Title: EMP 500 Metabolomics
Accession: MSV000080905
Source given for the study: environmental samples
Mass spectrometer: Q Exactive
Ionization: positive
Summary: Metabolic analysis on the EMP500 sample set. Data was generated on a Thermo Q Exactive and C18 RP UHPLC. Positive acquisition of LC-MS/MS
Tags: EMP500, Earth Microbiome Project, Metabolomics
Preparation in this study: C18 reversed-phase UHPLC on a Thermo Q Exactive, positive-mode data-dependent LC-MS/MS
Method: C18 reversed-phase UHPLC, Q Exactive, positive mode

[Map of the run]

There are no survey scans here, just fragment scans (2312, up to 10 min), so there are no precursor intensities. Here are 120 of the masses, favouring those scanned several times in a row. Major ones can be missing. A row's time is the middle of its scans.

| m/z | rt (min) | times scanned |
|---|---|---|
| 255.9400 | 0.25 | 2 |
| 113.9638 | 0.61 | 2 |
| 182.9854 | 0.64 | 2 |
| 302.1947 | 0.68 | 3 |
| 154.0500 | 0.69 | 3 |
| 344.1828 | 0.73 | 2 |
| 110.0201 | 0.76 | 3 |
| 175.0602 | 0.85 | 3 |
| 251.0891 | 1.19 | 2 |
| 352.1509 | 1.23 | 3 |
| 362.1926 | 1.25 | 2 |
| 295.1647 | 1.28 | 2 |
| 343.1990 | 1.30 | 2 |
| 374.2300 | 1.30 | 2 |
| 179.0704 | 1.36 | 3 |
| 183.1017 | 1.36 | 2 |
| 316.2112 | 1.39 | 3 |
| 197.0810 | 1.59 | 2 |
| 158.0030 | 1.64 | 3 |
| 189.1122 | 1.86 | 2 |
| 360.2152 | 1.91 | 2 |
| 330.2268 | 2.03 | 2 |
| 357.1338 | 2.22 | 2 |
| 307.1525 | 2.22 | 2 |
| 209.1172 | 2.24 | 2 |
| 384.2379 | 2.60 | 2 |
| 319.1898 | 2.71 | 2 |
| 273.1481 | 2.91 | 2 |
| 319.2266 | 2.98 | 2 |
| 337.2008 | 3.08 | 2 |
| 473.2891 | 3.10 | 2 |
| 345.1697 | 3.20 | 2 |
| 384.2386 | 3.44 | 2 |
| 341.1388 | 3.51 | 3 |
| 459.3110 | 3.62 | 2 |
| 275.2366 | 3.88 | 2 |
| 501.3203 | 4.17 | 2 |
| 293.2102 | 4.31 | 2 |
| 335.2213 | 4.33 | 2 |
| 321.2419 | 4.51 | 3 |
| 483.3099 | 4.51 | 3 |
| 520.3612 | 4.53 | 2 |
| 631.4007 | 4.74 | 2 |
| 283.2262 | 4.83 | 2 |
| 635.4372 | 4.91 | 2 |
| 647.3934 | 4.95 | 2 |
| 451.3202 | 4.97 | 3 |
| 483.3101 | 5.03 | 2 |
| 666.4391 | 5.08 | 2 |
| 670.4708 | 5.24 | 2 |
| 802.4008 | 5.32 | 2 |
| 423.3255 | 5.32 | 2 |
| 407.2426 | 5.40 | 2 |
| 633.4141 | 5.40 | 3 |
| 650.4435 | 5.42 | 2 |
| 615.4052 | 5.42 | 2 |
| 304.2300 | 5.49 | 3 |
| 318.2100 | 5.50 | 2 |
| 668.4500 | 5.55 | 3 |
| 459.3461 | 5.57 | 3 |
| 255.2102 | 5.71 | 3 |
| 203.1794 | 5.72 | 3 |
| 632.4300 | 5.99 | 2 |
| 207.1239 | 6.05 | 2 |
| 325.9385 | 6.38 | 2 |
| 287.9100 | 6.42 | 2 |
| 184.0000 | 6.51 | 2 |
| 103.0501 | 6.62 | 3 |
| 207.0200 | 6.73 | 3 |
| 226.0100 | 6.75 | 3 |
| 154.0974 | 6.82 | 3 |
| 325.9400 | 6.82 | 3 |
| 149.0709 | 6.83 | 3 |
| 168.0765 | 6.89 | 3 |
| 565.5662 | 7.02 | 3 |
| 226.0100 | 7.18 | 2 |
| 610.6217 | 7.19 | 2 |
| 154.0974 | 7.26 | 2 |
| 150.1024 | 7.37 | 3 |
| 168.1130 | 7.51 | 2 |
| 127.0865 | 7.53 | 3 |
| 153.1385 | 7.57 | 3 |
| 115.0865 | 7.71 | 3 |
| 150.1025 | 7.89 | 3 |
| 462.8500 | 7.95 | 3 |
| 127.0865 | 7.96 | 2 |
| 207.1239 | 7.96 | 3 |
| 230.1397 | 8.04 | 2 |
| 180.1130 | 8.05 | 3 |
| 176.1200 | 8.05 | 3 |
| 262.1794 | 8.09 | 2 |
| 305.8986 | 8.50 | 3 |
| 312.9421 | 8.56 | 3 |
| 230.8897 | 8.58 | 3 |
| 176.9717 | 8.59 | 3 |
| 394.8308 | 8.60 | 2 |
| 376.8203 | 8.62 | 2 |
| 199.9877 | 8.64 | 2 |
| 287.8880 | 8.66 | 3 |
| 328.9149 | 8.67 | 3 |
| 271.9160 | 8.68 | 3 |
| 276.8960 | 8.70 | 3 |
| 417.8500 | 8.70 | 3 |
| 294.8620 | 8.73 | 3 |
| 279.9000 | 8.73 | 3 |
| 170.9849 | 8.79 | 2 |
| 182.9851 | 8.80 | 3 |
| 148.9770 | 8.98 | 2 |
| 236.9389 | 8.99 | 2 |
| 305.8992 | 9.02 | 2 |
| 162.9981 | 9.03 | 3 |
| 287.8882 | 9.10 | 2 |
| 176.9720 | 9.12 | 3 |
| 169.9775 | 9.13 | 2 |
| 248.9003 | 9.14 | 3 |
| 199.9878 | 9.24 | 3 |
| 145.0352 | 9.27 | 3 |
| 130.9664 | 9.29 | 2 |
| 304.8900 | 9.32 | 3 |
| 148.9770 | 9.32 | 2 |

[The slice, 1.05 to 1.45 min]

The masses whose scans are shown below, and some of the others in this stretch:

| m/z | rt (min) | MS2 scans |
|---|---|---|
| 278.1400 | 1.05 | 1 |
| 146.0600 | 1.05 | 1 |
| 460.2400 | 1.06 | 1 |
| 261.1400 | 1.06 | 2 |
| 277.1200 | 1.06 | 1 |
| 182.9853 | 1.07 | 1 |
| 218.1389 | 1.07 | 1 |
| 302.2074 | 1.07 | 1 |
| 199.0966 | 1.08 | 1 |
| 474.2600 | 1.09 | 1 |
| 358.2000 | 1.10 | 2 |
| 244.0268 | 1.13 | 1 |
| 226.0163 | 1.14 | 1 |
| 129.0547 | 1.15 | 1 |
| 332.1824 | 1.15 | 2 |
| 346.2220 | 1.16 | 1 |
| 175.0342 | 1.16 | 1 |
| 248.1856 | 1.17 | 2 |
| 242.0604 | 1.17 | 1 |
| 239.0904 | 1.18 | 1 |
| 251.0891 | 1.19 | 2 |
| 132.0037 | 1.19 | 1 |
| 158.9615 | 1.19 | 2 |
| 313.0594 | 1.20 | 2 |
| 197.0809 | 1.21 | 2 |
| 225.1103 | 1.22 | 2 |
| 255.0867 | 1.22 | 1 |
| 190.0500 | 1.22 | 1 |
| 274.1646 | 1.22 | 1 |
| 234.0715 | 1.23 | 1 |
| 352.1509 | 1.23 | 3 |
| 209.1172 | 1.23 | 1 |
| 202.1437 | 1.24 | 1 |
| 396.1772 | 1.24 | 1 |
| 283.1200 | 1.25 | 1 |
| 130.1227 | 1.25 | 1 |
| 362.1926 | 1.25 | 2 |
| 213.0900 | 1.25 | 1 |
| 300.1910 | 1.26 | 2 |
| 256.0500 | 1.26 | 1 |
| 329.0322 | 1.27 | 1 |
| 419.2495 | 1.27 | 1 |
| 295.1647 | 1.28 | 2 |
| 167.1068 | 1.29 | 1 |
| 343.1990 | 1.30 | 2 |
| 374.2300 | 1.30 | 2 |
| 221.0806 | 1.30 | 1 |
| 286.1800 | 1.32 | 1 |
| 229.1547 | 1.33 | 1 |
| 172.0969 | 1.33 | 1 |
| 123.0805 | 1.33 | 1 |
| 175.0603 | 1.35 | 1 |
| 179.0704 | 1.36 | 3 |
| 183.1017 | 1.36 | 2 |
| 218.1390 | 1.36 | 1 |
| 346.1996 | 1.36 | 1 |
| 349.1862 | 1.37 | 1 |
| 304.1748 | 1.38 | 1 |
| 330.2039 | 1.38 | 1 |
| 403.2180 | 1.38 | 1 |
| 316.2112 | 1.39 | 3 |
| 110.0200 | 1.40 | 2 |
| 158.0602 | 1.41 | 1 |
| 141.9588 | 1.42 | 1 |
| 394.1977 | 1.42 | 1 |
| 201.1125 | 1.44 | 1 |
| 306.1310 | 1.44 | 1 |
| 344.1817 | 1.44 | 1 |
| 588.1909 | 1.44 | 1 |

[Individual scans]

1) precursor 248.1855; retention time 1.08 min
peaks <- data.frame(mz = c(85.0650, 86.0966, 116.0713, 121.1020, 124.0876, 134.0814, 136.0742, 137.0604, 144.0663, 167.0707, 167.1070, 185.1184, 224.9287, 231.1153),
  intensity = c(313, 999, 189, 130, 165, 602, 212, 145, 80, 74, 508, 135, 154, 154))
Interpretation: The ion is C12H26NO4+.
Peak formulas, by exact mass:
- m/z 167.1070 C10H15O2+
- m/z 85.0650 C5H9O+ loss of C7H17NO3

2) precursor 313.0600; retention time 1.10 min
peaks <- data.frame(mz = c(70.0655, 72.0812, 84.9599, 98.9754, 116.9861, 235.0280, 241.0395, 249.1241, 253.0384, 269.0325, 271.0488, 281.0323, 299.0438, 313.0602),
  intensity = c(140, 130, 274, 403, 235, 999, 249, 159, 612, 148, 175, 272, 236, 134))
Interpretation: Reads as calcium adduct ion (CaC12H17O7+).

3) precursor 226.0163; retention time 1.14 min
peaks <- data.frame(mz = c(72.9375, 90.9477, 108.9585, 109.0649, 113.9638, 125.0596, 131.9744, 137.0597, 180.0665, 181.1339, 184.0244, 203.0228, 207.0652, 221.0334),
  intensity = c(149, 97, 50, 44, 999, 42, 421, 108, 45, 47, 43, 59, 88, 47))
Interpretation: Reads as iron adduct ion (FeC5H15N2O2Cl+).

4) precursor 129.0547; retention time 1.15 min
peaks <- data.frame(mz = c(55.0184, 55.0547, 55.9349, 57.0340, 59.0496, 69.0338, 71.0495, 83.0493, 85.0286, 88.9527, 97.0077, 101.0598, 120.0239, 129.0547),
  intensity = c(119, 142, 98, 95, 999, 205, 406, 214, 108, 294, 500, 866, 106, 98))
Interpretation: Likely formula C6H8O3 ([M+H]+, ion C6H9O3+).
Structure candidates for C6H8O3 [M+H]+, most likely first:
- 4-methoxy-2-methyl-2H-furan-5-one, COC1=CC(C)OC1=O, p=0.08
- COC1=C(C)OCC1=O (in silico), p=0.06
- none of these, p=0.86
Peak formulas, by exact mass:
- m/z 129.0547 C6H9O3+ (precursor)
- m/z 101.0598 C5H9O2+ loss of CO
- m/z 85.0286 C4H5O2+ loss of C2H4O
- m/z 83.0493 C5H7O+ loss of CH2O2
- m/z 71.0495 C4H7O+ loss of C2H2O2
- m/z 69.0338 C4H5O+ loss of C2H4O2
- m/z 59.0496 C3H7O+ loss of C3H2O2
- m/z 57.0340 C3H5O+ loss of C3H4O2
- m/z 55.0547 C4H7+ loss of C2H2O3
- m/z 55.0184 C3H3O+ loss of C3H6O2

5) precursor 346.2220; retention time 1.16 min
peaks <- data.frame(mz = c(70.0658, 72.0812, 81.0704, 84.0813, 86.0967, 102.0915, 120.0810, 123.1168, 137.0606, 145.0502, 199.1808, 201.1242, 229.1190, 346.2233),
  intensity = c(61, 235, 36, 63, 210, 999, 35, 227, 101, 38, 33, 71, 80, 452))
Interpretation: Likely formula C17H31NO6 ([M+H]+, ion C17H32NO6+).
Structure candidates for C17H31NO6 [M+H]+, most likely first:
- CC1(C)CC(OC(=O)CCC(=O)OCCO)CC(C)(C)N1CCO (in silico), p=0.16
- CC1(C)CC(OCCOC(=O)CCC(=O)O)CC(C)(C)N1CCO (in silico), p=0.05
- none of these, p=0.79
Peak formulas, by exact mass:
- m/z 346.2233 C17H32NO6+ (precursor)
- m/z 137.0606 C8H9O2+
- m/z 123.1168 C9H15+
- m/z 102.0915 C5H12NO+
- m/z 86.0967 C5H12N+
- m/z 84.0813 C5H10N+
- m/z 72.0812 C4H10N+
- m/z 70.0658 C4H8N+

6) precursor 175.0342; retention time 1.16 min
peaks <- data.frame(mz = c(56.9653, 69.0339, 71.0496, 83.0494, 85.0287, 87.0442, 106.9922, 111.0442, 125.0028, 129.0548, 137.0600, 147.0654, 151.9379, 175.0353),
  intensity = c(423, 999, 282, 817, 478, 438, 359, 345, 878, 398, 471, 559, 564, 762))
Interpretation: Likely inorganic or metal-containing ion. This scan alone may not settle the call.

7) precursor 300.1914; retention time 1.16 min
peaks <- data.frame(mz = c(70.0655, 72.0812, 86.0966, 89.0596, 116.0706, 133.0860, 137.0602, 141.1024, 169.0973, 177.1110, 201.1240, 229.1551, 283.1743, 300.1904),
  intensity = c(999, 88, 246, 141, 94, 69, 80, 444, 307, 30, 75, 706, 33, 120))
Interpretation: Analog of diprotin A (CCC(C)C(N)C(=O)N1CCCC1C(=O)NC(C(=O)O)C(C)CC); mass difference -42.0470, -C3H6. Formula C14H25N3O4, [M+H]+. Treat the relationship as a lead only.
Peak formulas, by exact mass:
- m/z 300.1904 C14H26N3O4+ (precursor)
- m/z 229.1551 C11H21N2O3+ loss of C3H5NO
- m/z 169.0973 C8H13N2O2+ loss of C6H13NO2
- m/z 141.1024 C7H13N2O+ loss of C7H13NO3
- m/z 116.0706 C5H10NO2+ loss of C9H16N2O2
- m/z 86.0966 C5H12N+
- m/z 72.0812 C4H10N+
- m/z 70.0655 C4H8N+

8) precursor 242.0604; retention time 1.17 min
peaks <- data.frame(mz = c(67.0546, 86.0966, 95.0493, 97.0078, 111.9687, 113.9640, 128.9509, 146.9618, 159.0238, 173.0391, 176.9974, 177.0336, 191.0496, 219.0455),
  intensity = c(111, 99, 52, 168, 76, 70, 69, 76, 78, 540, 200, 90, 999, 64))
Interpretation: Fragments with one fitting formula: 95.0493 C6H7O+, 67.0546 C5H7+. No confident formula. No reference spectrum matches.

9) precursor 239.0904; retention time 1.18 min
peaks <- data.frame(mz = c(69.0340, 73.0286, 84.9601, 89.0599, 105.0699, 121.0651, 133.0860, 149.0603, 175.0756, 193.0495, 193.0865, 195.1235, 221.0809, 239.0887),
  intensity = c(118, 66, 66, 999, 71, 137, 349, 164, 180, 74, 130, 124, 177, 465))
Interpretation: Best ion formula, uncertain: C12H15O5+.
Peak formulas, by exact mass:
- m/z 239.0887 C12H15O5+ (precursor)
- m/z 221.0809 C12H13O4+ loss of H2O
- m/z 193.0865 C11H13O3+ loss of CH2O2
- m/z 193.0495 C10H9O4+ loss of C2H6O
- m/z 175.0756 C11H11O2+ loss of CH2O2 + H2O
- m/z 149.0603 C9H9O2+ loss of C3H6O3
- m/z 121.0651 C8H9O+ loss of C4H6O4
- m/z 105.0699 C8H9+ loss of C4H6O5
- m/z 89.0599 C4H9O2+ loss of C8H6O3
- m/z 73.0286 C3H5O2+ loss of C9H10O3
- m/z 69.0340 C4H5O+ loss of C8H10O4

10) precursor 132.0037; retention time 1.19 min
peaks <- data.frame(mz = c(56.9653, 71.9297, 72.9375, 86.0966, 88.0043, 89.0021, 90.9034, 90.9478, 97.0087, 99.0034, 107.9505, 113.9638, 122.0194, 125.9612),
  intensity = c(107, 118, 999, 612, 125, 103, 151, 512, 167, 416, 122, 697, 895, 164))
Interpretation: No confident formula. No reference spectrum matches.

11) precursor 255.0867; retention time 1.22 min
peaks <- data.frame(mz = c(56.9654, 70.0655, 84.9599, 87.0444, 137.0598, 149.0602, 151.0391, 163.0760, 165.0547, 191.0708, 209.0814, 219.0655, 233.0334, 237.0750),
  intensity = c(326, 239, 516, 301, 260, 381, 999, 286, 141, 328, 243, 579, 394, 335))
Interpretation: Losses from the precursor: 2 H2O to 219.0655, CH2O2 to 209.0814, CH2O2 + H2O to 191.0708. Fragments with one fitting formula: 87.0444 C4H7O2+, 70.0655 C4H8N+. Commonly read as 70.0655 (proline immonium), though other structures fit. No confident formula. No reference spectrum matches.

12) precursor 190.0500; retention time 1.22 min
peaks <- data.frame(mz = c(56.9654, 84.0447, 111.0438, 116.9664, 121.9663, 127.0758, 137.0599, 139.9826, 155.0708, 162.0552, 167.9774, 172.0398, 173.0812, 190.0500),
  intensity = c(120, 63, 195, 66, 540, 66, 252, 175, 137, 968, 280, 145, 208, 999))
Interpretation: Likely formula C10H7NO3 ([M+H]+, ion C10H8NO3+).

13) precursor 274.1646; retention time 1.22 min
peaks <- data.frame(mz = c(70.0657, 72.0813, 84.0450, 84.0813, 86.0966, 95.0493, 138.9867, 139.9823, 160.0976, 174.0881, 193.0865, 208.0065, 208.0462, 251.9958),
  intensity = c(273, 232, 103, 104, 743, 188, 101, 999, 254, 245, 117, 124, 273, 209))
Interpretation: The ion is C13H24NO5+. This scan alone may not settle the call.
Peak formulas, by exact mass:
- m/z 193.0865 C11H13O3+
- m/z 160.0976 C7H14NO3+ loss of C6H10O2
- m/z 95.0493 C6H7O+ loss of C7H17NO4
- m/z 86.0966 C5H12N+ loss of C8H12O5
- m/z 84.0813 C5H10N+ loss of C8H14O5
- m/z 84.0450 C4H6NO+ loss of C9H18O4
- m/z 72.0813 C4H10N+
- m/z 70.0657 C4H8N+

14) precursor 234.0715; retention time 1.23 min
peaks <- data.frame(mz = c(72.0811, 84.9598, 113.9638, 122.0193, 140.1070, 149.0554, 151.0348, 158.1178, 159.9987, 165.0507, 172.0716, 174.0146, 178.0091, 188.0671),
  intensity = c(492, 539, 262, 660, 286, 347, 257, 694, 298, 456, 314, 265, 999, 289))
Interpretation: Losses from the precursor: CH2O2 to 188.0671, C4H8 to 178.0091. Fragments with one fitting formula: 172.0716 C6H10N3O3+. Formula candidates: C9H17NO2PS+, score 0.08. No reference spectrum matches.

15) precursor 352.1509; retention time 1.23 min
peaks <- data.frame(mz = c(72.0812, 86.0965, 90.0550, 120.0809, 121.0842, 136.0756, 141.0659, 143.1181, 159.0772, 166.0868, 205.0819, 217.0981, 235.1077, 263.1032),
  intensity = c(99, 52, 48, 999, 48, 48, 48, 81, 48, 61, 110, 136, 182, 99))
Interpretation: [M+H]+ of C16H21N3O6; probably Phe-Asp-Ala, CC(NC(=O)C(CC(=O)O)NC(=O)C(N)Cc1ccccc1)C(=O)O or a near isomer. Class: Polypeptides.
Peak formulas, by exact mass:
- m/z 263.1032 C13H15N2O4+ loss of C3H7NO2
- m/z 235.1077 C12H15N2O3+ loss of C4H7NO3
- m/z 217.0981 C12H13N2O2+ loss of C4H9NO4
- m/z 205.0819 C7H13N2O5+ loss of C9H9NO
- m/z 166.0868 C9H12NO2+ loss of C7H10N2O4
- m/z 159.0772 C6H11N2O3+ loss of C10H11NO3
- m/z 143.1181 C7H15N2O+
- m/z 141.0659 C6H9N2O2+
- m/z 136.0756 C8H10NO+
- m/z 120.0809 C8H10N+
- m/z 90.0550 C3H8NO2+
- m/z 86.0965 C5H12N+
- m/z 72.0812 C4H10N+

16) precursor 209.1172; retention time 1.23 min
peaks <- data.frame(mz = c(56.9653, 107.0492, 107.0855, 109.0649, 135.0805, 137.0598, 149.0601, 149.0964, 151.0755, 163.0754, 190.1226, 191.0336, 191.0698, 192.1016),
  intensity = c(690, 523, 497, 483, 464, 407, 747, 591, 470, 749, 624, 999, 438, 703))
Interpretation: The ion is C12H17O3+.
Peak formulas, by exact mass:
- m/z 163.0754 C10H11O2+ loss of C2H6O
- m/z 151.0755 C9H11O2+ loss of C3H6O
- m/z 149.0964 C10H13O+ loss of C2H4O2
- m/z 149.0601 C9H9O2+ loss of C3H8O
- m/z 137.0598 C8H9O2+ loss of C4H8O
- m/z 135.0805 C9H11O+ loss of C3H6O2
- m/z 109.0649 C7H9O+ loss of C5H8O2
- m/z 107.0855 C8H11+ loss of C4H6O3
- m/z 107.0492 C7H7O+ loss of C5H10O2

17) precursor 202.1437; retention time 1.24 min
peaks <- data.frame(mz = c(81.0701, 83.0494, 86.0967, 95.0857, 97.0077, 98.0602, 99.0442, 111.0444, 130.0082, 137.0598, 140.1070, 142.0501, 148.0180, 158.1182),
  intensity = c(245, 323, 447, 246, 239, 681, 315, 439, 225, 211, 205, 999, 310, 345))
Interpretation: Best ion formula, uncertain: C10H20NO3+.
Peak formulas, by exact mass:
- m/z 158.1182 C8H16NO2+ loss of C2H4O
- m/z 140.1070 C8H14NO+ loss of C2H6O2
- m/z 111.0444 C6H7O2+
- m/z 99.0442 C5H7O2+ loss of C5H13NO
- m/z 98.0602 C5H8NO+ loss of C5H12O2
- m/z 95.0857 C7H11+ loss of C3H9NO3
- m/z 86.0967 C5H12N+ loss of C5H8O3
- m/z 83.0494 C5H7O+ loss of C5H13NO2
- m/z 81.0701 C6H9+ loss of C4H11NO3

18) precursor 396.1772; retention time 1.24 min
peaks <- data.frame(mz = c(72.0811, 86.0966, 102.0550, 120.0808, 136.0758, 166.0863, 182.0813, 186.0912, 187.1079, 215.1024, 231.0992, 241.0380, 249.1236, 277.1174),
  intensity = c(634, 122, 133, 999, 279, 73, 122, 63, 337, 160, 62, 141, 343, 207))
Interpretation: Likely formula C18H25N3O7 ([M+H]+, ion C18H26N3O7+). Class: Polypeptides.
Structure candidates for C18H25N3O7 [M+H]+, most likely first:
- Val-Asp-Tyr, CC(C)C(N)C(=O)NC(CC(=O)O)C(=O)NC(Cc1ccc(O)cc1)C(=O)O, p=0.49
- none of these, p=0.51
Peak formulas, by exact mass:
- m/z 277.1174 C14H17N2O4+ loss of C4H9NO3
- m/z 249.1236 C13H17N2O3+ loss of C5H9NO4
- m/z 215.1024 C9H15N2O4+ loss of C9H11NO3
- m/z 187.1079 C8H15N2O3+
- m/z 186.0912 C12H12NO+
- m/z 182.0813 C9H12NO3+
- m/z 166.0863 C9H12NO2+
- m/z 136.0758 C8H10NO+
- m/z 120.0808 C8H10N+
- m/z 102.0550 C4H8NO2+
- m/z 86.0966 C5H12N+
- m/z 72.0811 C4H10N+

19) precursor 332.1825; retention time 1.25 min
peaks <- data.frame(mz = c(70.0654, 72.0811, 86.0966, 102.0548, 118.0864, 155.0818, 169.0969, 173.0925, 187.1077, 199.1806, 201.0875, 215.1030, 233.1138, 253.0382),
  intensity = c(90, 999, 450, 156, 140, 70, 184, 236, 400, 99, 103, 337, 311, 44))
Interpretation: [M+H]+ of C14H25N3O6; a weak lead is Val-Asp-Val, CC(C)C(N)C(=O)NC(CC(=O)O)C(=O)NC(C(=O)O)C(C)C or something close to it.
Peak formulas, by exact mass:
- m/z 233.1138 C9H17N2O5+ loss of C5H9NO
- m/z 215.1030 C9H15N2O4+ loss of C5H11NO2
- m/z 201.0875 C8H13N2O4+ loss of C6H13NO2
- m/z 199.1806 C11H23N2O+ loss of C3H3NO5
- m/z 187.1077 C8H15N2O3+ loss of C6H11NO3
- m/z 173.0925 C7H13N2O3+ loss of C7H13NO3
- m/z 169.0969 C8H13N2O2+ loss of C6H13NO4
- m/z 155.0818 C7H11N2O2+ loss of C7H15NO4
- m/z 118.0864 C5H12NO2+
- m/z 102.0548 C4H8NO2+
- m/z 86.0966 C5H12N+
- m/z 72.0811 C4H10N+
- m/z 70.0654 C4H8N+

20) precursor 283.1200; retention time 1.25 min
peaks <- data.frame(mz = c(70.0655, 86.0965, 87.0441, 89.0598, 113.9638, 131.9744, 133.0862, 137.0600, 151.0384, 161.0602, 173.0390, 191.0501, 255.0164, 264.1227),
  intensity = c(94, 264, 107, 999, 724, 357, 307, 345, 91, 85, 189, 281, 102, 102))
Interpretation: Fragments with one fitting formula: 89.0598 C4H9O2+, 87.0441 C4H7O2+, 86.0965 C5H12N+, 70.0655 C4H8N+. Commonly read as 89.0598 (polyethylene glycol unit), 86.0965 (leucine or isoleucine immonium), though other structures fit. No confident formula. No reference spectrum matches.

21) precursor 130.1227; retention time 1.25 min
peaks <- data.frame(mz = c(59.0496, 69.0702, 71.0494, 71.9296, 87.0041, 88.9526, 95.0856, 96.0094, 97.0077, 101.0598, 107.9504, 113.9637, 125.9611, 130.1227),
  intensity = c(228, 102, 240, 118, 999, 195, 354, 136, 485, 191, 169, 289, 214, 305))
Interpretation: The ion is C7H16NO+. Some main peaks are unassigned, so the spectrum may be mixed.

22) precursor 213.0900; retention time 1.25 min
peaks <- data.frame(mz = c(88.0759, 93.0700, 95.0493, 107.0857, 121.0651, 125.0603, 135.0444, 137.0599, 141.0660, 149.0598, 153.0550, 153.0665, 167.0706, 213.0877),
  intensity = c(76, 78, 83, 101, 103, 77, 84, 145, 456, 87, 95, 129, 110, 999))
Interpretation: Losses from the precursor: C6H6 to 135.0444. Fragments with one fitting formula: 125.0603 C7H9O2+, 121.0651 C8H9O+, 107.0857 C8H11+, 95.0493 C6H7O+, 93.0700 C7H9+, 88.0759 C4H10NO+. No confident formula. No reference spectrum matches.

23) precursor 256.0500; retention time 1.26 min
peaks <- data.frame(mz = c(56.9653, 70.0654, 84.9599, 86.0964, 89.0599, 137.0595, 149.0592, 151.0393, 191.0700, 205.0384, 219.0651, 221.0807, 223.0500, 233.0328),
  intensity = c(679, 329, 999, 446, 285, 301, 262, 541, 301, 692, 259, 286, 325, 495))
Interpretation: Fragments with one fitting formula: 89.0599 C4H9O2+, 86.0964 C5H12N+, 70.0654 C4H8N+. Commonly read as 89.0599 (polyethylene glycol unit), 86.0964 (leucine or isoleucine immonium), 70.0654 (proline immonium), though other structures fit. No confident formula. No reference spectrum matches.

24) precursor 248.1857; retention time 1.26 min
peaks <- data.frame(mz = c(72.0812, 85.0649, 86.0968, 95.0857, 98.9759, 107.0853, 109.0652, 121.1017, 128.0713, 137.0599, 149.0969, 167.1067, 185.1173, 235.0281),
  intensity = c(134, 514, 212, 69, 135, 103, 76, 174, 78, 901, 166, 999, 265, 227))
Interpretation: Best ion formula, uncertain: C12H26NO4+.
Peak formulas, by exact mass:
- m/z 185.1173 C10H17O3+
- m/z 167.1067 C10H15O2+
- m/z 149.0969 C10H13O+
- m/z 109.0652 C7H9O+
- m/z 107.0853 C8H11+
- m/z 95.0857 C7H11+
- m/z 85.0649 C5H9O+ loss of C7H17NO3

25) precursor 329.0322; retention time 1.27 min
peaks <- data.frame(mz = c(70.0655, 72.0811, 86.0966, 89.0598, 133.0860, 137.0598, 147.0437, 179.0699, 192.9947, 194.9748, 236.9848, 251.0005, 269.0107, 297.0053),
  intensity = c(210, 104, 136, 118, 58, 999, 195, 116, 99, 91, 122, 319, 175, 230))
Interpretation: Losses from the precursor: CH4O to 297.0053, C2H4O2 to 269.0107. Fragments with one fitting formula: 89.0598 C4H9O2+, 86.0966 C5H12N+, 72.0811 C4H10N+, 70.0655 C4H8N+. Commonly read as 70.0655 (proline immonium), though other structures fit. No confident formula. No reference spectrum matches.

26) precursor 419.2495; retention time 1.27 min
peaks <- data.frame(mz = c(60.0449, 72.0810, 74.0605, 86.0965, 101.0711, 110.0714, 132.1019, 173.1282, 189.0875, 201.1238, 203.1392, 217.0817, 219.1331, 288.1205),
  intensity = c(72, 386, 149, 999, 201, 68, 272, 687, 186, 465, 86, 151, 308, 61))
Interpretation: Likely formula C18H34N4O7 ([M+H]+, ion C18H35N4O7+).
Peak formulas, by exact mass:
- m/z 219.1331 C9H19N2O4+
- m/z 217.0817 C8H13N2O5+
- m/z 203.1392 C9H19N2O3+
- m/z 201.1238 C9H17N2O3+
- m/z 189.0875 C7H13N2O4+
- m/z 173.1282 C8H17N2O2+
- m/z 132.1019 C6H14NO2+
- m/z 110.0714 C5H8N3+
- m/z 101.0711 C4H9N2O+
- m/z 86.0965 C5H12N+
- m/z 74.0605 C3H8NO+
- m/z 72.0810 C4H10N+
- m/z 60.0449 C2H6NO+

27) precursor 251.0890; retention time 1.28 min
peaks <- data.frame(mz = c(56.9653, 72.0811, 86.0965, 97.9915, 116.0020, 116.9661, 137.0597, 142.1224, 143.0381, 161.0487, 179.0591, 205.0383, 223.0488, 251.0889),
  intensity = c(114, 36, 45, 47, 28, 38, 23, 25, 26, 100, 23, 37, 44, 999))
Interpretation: Fragments with one fitting formula: 86.0965 C5H12N+, 72.0811 C4H10N+. Commonly read as 86.0965 (leucine or isoleucine immonium), though other structures fit. No confident formula. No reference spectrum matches.

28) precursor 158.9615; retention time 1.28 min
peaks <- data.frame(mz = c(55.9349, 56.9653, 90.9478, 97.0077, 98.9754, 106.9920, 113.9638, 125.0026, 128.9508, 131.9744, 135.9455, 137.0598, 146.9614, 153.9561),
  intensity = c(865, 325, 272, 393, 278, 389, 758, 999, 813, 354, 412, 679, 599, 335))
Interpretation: Likely salt cluster ion.

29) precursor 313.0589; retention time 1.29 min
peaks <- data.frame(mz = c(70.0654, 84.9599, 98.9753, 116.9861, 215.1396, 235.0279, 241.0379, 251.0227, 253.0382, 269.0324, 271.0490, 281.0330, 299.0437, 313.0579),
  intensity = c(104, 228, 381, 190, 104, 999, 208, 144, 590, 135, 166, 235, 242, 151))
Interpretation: Reads as calcium adduct ion (CaC12H17O7+).

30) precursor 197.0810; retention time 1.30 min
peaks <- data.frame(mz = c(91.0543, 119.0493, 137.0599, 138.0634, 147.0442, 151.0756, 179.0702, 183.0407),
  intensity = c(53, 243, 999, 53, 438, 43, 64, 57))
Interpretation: [M+H]+ of C10H12O4; a weak lead is 4Hydroxy3MEthoxyPhenylPropionic acid, COc1cc(CCC(=O)O)ccc1O or something close to it.
Structure candidates for C10H12O4 [M+H]+, most likely first:
- 4Hydroxy3MEthoxyPhenylPropionic acid, COc1cc(CCC(=O)O)ccc1O, p=0.16
- COc1cc(CC(=O)CO)ccc1O, p=0.09
- 1-(4-hydroxy-3-methoxyphenyl)-2-methoxyethanone, COCC(=O)c1ccc(O)c(OC)c1, p=0.08
- none of these, p=0.67
Peak formulas, by exact mass:
- m/z 179.0702 C10H11O3+ loss of H2O
- m/z 151.0756 C9H11O2+ loss of CH2O2
- m/z 147.0442 C9H7O2+
- m/z 137.0599 C8H9O2+ loss of C2H4O2
- m/z 119.0493 C8H7O+ loss of C2H6O3
- m/z 91.0543 C7H7+ loss of C3H6O4

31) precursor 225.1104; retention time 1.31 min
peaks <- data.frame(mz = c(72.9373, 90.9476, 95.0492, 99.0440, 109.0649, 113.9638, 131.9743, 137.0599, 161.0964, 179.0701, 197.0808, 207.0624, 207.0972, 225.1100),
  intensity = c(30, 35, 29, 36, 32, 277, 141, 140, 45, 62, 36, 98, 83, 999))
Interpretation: Best ion formula, uncertain: C10H18NaO4+. This scan alone may not settle the call.

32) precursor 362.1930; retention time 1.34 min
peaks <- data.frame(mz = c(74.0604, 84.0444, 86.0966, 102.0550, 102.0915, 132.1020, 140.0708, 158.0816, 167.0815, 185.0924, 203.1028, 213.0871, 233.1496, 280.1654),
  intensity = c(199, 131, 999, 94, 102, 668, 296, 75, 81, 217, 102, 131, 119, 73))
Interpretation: Likely formula C15H27N3O7 ([M+H]+, ion C15H28N3O7+).
Structure candidates for C15H27N3O7 [M+H]+, most likely first:
- Glu-Thr-Leu, CC(C)CC(NC(=O)C(NC(=O)C(N)CCC(=O)O)C(C)O)C(=O)O, p=0.07
- Glu-Thr-Ile, CCC(C)C(NC(=O)C(NC(=O)C(N)CCC(=O)O)C(C)O)C(=O)O, p=0.04
- none of these, p=0.89
Peak formulas, by exact mass:
- m/z 280.1654 C14H22N3O3+
- m/z 233.1496 C10H21N2O4+ loss of C5H7NO3
- m/z 213.0871 C9H13N2O4+ loss of C6H15NO3
- m/z 203.1028 C8H15N2O4+ loss of C7H13NO3
- m/z 185.0924 C8H13N2O3+ loss of C7H15NO4
- m/z 167.0815 C8H11N2O2+ loss of C7H17NO5
- m/z 158.0816 C7H12NO3+
- m/z 140.0708 C7H10NO2+
- m/z 132.1020 C6H14NO2+
- m/z 102.0915 C5H12NO+
- m/z 102.0550 C4H8NO2+
- m/z 86.0966 C5H12N+
- m/z 84.0444 C4H6NO+
- m/z 74.0604 C3H8NO+

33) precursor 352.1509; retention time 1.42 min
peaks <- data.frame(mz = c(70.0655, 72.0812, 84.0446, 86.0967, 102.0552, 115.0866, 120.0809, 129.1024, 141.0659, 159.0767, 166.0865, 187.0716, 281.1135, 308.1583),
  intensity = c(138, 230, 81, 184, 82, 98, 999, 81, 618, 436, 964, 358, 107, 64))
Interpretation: [M+H]+ of C16H21N3O6; a weak lead is Ala-Asp-Phe, CC(N)C(=O)NC(CC(=O)O)C(=O)NC(Cc1ccccc1)C(=O)O or something close to it.
Peak formulas, by exact mass:
- m/z 281.1135 C13H17N2O5+ loss of C3H5NO
- m/z 187.0716 C7H11N2O4+ loss of C9H11NO2
- m/z 166.0865 C9H12NO2+ loss of C7H10N2O4
- m/z 159.0767 C6H11N2O3+ loss of C10H11NO3
- m/z 141.0659 C6H9N2O2+
- m/z 129.1024 C6H13N2O+
- m/z 120.0809 C8H10N+
- m/z 115.0866 C5H11N2O+
- m/z 102.0552 C4H8NO2+
- m/z 86.0967 C5H12N+
- m/z 84.0446 C4H6NO+
- m/z 72.0812 C4H10N+
- m/z 70.0655 C4H8N+

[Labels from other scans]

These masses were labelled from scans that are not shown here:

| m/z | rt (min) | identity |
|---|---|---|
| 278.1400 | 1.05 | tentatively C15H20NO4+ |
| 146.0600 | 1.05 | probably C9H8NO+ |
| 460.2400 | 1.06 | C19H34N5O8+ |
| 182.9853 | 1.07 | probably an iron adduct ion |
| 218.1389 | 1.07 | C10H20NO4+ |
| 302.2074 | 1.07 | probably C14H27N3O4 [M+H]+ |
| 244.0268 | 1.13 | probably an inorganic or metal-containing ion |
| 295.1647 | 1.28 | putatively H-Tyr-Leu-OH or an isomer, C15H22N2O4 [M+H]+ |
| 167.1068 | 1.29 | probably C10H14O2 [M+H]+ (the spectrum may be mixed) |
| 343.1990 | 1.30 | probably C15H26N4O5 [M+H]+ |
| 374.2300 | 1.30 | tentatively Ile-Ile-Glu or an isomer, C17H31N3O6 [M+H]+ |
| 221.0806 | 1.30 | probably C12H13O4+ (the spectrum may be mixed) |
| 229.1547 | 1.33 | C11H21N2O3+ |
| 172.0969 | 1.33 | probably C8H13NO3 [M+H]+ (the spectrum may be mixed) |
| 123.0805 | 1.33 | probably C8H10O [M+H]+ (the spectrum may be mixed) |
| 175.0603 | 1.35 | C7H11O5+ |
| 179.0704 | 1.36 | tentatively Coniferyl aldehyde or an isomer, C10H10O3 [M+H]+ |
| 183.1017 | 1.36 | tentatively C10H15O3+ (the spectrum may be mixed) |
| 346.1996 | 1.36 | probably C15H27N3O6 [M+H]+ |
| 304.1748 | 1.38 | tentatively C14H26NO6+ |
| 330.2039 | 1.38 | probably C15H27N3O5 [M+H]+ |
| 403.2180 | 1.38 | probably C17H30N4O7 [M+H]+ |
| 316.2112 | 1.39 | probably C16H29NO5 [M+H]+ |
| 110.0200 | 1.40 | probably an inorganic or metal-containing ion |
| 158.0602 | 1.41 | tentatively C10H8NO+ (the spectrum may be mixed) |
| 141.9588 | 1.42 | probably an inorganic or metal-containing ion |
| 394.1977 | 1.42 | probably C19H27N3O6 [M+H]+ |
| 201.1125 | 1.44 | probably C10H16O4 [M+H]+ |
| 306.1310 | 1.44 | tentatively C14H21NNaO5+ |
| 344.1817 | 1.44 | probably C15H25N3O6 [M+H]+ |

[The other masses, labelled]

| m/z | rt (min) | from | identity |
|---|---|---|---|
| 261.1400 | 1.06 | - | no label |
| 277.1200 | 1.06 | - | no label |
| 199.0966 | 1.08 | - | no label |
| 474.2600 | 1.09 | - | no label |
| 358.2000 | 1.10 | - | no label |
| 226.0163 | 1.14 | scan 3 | probably an iron adduct ion |
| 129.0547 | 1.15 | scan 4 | probably C6H8O3 [M+H]+ |
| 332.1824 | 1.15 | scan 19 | tentatively Val-Asp-Val or an isomer, C14H25N3O6 [M+H]+ |
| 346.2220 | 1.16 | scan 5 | probably C17H31NO6 [M+H]+ |
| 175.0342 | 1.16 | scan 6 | probably an inorganic or metal-containing ion |
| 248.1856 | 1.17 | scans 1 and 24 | C12H26NO4+ |
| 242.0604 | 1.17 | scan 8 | no label |
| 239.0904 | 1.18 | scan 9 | tentatively C12H15O5+ |
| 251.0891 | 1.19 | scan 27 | no label |
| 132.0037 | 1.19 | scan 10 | no label |
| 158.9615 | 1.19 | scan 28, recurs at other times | probably a salt cluster ion (perhaps background, or a peak's tail) |
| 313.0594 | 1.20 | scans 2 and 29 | probably a calcium adduct ion |
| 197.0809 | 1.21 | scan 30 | tentatively 4Hydroxy3MEthoxyPhenylPropionic acid or an isomer, C10H12O4 [M+H]+ |
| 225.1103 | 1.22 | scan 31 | tentatively C10H18NaO4+ |
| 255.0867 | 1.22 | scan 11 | no label |
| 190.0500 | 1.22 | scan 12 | probably C10H7NO3 [M+H]+ |
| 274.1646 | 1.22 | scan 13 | probably C13H24NO5+ |
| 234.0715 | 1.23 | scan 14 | no label |
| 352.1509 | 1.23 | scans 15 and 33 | likely Phe-Asp-Ala or an isomer, C16H21N3O6 [M+H]+ |
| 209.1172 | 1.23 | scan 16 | C12H17O3+ |
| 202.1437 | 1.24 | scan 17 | tentatively C10H20NO3+ |
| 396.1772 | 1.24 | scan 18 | probably C18H25N3O7 [M+H]+ |
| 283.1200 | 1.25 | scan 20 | no label |
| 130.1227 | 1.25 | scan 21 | probably C7H16NO+ (the spectrum may be mixed) |
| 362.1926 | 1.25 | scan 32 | probably C15H27N3O7 [M+H]+ |
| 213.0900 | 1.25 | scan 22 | no label |
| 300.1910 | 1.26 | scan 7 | probably C14H25N3O4 [M+H]+ |
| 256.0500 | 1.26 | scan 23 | no label |
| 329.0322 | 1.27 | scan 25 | no label |
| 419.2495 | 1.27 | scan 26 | probably C18H34N4O7 [M+H]+ |
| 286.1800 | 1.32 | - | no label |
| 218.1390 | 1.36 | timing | probably [M+NH4]+ of the molecule that gives 201.1125 (C10H16O4) |
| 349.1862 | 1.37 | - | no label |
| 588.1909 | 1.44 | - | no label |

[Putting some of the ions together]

- At 1.44 min, 2 masses probably come from one molecule, C10H16O4: 201.1125 [M+H]+ and 218.1390 [M+NH4]+.